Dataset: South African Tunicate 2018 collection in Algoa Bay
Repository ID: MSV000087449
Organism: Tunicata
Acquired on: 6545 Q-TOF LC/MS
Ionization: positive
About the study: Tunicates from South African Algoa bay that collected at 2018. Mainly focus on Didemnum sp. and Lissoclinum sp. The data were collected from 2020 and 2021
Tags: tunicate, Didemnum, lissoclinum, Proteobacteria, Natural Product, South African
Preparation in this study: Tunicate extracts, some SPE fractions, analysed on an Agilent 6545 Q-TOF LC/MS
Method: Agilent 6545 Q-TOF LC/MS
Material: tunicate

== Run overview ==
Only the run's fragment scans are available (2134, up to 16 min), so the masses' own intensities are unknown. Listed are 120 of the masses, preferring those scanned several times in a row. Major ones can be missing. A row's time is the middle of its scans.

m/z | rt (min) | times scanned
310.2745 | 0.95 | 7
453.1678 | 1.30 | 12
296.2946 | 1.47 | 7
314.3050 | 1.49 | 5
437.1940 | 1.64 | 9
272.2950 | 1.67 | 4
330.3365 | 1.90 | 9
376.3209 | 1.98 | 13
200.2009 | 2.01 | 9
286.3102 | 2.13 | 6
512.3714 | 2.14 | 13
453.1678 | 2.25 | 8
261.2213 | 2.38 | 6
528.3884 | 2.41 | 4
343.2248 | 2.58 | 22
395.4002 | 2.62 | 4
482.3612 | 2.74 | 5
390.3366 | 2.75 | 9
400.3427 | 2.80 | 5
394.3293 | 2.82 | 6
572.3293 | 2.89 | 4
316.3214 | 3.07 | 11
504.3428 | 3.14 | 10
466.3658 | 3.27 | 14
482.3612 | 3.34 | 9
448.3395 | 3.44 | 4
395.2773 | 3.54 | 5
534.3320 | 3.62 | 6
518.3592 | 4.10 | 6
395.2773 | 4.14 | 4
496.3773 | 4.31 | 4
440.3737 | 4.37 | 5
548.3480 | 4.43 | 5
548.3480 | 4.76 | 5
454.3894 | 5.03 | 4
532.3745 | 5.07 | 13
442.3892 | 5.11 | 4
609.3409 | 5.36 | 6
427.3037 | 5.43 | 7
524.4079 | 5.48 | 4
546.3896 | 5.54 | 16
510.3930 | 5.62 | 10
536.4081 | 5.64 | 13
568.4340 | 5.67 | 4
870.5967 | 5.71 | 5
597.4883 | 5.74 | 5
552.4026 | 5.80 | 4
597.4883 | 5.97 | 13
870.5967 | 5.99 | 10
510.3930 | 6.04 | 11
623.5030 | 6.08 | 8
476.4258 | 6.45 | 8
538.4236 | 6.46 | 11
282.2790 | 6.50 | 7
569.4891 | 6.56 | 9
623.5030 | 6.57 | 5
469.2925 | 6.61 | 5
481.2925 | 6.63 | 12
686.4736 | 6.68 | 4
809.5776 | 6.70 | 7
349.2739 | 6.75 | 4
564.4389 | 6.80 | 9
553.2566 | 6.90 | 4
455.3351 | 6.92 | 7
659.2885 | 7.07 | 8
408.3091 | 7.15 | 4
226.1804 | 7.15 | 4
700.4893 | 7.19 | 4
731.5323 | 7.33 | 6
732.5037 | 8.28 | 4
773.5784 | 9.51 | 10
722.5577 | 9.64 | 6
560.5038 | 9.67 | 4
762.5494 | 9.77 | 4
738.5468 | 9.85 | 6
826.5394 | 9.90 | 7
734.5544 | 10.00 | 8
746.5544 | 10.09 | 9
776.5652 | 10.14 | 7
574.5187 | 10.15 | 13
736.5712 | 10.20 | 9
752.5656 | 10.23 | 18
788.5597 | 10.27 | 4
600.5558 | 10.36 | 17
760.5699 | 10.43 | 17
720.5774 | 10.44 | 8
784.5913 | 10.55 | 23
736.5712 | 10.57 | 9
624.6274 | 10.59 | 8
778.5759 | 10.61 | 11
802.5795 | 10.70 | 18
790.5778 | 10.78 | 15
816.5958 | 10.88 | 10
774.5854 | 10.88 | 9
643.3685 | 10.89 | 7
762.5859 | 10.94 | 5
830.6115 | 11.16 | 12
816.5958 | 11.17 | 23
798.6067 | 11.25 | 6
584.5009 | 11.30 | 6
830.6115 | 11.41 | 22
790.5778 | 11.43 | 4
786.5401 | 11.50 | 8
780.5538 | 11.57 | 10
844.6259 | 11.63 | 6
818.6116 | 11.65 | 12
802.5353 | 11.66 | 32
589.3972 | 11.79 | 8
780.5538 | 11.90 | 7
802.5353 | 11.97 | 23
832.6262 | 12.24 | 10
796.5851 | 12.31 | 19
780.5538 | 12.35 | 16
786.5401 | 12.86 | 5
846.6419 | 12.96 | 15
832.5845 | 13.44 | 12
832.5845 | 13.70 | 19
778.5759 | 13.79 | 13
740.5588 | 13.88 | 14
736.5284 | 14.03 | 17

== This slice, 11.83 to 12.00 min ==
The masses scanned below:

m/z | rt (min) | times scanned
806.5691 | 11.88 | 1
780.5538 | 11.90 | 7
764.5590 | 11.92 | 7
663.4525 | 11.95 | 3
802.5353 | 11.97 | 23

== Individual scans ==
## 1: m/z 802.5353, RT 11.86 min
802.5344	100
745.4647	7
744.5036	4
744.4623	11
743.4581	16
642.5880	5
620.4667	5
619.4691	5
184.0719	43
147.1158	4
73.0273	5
The ion is C44H78NNaO8P+. Likely class: Glycerophospholipids. This ion alone may not settle the call.
Annotated peaks: 802.5344 precursor; 745.4647 C40H69NNaO8P+•; 743.4581 C41H69NaO8P+ (loss of C3H9N); 147.1158 C11H15+

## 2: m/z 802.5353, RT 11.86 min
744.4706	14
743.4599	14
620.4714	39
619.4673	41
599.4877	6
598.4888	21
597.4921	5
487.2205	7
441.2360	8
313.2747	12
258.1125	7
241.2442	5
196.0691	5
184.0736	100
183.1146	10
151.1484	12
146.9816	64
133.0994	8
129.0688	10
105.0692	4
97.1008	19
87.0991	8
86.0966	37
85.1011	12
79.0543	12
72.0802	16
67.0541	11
The ion is C44H78NNaO8P+. Likely class: Glycerophospholipids.
Annotated peaks: 744.4706 C41H70NaO8P+•; 743.4599 C41H69NaO8P+ (loss of C3H9N); 487.2205 C25H37NaO6P+; 313.2747 C19H37O3+; 258.1125 C15H16NO3+; 151.1484 C11H19+; 146.9816 C2H5NaO4P+; 129.0688 C10H9+; 105.0692 C8H9+; 97.1008 C7H13+; 86.0966 C5H12N+; 85.1011 C6H13+; 79.0543 C6H7+; 72.0802 C4H10N+; 67.0541 C5H7+

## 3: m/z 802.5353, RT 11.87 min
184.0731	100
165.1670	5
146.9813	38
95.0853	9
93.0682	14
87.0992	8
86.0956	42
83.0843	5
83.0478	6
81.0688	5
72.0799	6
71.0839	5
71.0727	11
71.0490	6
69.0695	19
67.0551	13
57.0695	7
The ion is C44H78NNaO8P+.
Annotated peaks: 146.9813 C2H5NaO4P+; 95.0853 C7H11+; 86.0956 C5H12N+; 72.0799 C4H10N+; 71.0490 C4H7O+; 69.0695 C5H9+; 67.0551 C5H7+; 57.0695 C4H9+

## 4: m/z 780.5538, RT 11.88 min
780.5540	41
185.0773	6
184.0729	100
Level 3: PC 36:5 | C44H78NO8P | [M+H]+.

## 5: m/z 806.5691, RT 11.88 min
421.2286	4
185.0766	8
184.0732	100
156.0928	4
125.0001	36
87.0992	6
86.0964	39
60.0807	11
[M+H]+ of PC 38:6, C46H80NO8P (rule-based lipid annotation).
Annotated peaks: 125.0001 C2H6O4P+; 86.0964 C5H12N+; 60.0807 C3H10N+

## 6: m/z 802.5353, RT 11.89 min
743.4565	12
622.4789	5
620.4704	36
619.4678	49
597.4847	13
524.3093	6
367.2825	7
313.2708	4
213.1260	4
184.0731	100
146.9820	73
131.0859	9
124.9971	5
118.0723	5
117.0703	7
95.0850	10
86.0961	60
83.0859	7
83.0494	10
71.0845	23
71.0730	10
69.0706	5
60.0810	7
Comes out with scan 4, and together they fit one molecule, C44H78NO8P, as [M+H]+ there and [M+Na]+ here. So this ion is probably C44H78NNaO8P+.
Annotated peaks: 524.3093 C26H48NNaO6P+; 146.9820 C2H5NaO4P+; 131.0859 C10H11+; 117.0703 C9H9+; 95.0850 C7H11+; 86.0961 C5H12N+; 83.0859 C6H11+; 83.0494 C5H7O+; 69.0706 C5H9+; 60.0810 C3H10N+

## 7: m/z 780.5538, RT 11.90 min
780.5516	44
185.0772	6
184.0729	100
phosphatidylcholine; PC 36:5; C44H78NO8P; [M+H]+.

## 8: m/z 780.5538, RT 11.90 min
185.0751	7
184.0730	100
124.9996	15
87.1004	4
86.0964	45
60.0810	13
Fragments are those of a phosphatidylcholine. Mass fits PC 36:5, C44H78NO8P, as [M+H]+.
Annotated peaks: 124.9996 C2H6O4P+; 86.0964 C5H12N+; 60.0810 C3H10N+

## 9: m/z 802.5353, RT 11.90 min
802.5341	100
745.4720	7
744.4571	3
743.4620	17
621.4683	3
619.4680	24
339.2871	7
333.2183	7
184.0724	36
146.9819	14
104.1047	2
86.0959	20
Elutes with scan 4, and the two masses fit one molecule, C44H78NO8P, as [M+H]+ there and [M+Na]+ here. The ion is then C44H78NNaO8P+.
Annotated peaks: 802.5341 precursor; 744.4571 C40H68NNaO8P+ (loss of C4H10); 743.4620 C41H69NaO8P+ (loss of C3H9N); 339.2871 C19H40NaO3+; 146.9819 C2H5NaO4P+; 86.0959 C5H12N+

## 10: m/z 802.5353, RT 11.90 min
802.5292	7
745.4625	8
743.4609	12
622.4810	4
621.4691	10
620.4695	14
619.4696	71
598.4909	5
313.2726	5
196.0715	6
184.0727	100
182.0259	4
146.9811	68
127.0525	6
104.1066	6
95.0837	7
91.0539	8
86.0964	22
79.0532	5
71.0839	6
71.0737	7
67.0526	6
Comes out with scan 4, and the two masses fit one molecule, C44H78NO8P, as [M+H]+ there and [M+Na]+ here. The ion is then C44H78NNaO8P+.
Annotated peaks: 802.5292 precursor; 743.4609 C41H69NaO8P+ (loss of C3H9N); 598.4909 C33H70NNaO4P+; 313.2726 C19H37O3+; 146.9811 C2H5NaO4P+; 104.1066 C5H14NO+; 91.0539 C7H7+; 86.0964 C5H12N+; 79.0532 C6H7+

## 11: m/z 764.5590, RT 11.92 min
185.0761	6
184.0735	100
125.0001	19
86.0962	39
Level 3: PC O-36:6 | C44H78NO7P | [M+H]+.
Annotated peaks: 125.0001 C2H6O4P+; 86.0962 C5H12N+

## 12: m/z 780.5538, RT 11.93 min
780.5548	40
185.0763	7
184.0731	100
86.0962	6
PC 36:5, C44H78NO8P, [M+H]+; phosphatidylcholine by its class-specific fragments.
Annotated peaks: 780.5548 precursor; 86.0962 C5H12N+

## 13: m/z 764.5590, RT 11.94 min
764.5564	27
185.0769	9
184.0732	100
ether phosphatidylcholine; PC O-36:6; C44H78NO7P; [M+H]+.

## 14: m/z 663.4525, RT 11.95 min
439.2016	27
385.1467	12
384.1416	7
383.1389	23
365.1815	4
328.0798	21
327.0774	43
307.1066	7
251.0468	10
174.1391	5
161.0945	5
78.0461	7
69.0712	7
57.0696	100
C42H64O4P+; most likely C42H63O4P as [M+H]+. No structure assigned.
Annotated peaks: 439.2016 C26H32O4P+; 383.1389 C22H24O4P+; 327.0774 C18H16O4P+; 251.0468 C12H12O4P+; 57.0696 C4H9+
Candidates for C42H63O4P [M+H]+, with the chance of each: 0.45 Tris(2,4-di-tert-butylphenyl)phosphate, CC(C)(C)c1ccc(OP(=O)(Oc2ccc(C(C)(C)C)cc2C(C)(C)C)Oc2ccc(C(C)(C)C)cc2C(C)(C)C)c(C(C)(C)C)c1; 0.05 tris[2-(2,4,4-trimethylpentan-2-yl)phenyl] phosphate, CC(C)(C)CC(C)(C)c1ccccc1OP(=O)(Oc1ccccc1C(C)(C)CC(C)(C)C)Oc1ccccc1C(C)(C)CC(C)(C)C; 0.50 not listed

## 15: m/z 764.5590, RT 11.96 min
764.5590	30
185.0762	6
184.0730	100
ether phosphatidylcholine; PC O-36:6; C44H78NO7P; [M+H]+.

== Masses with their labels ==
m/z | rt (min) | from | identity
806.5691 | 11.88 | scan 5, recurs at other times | PC 38:6, C46H80NO8P [M+H]+ (perhaps background, or a peak's tail)
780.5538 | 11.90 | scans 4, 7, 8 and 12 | PC 36:5, C44H78NO8P [M+H]+
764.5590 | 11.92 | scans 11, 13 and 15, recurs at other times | PC O-36:6, C44H78NO7P [M+H]+ (perhaps background, or a peak's tail)
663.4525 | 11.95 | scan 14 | probably C42H63O4P [M+H]+
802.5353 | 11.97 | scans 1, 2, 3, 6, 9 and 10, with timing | probably [M+Na]+ of the molecule that gives 780.5538 (PC 36:5)

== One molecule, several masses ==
- At 11.90 min, 2 masses probably come from one molecule, PC 36:5 (C44H78NO8P): 780.5538 [M+H]+ and 802.5353 [M+Na]+.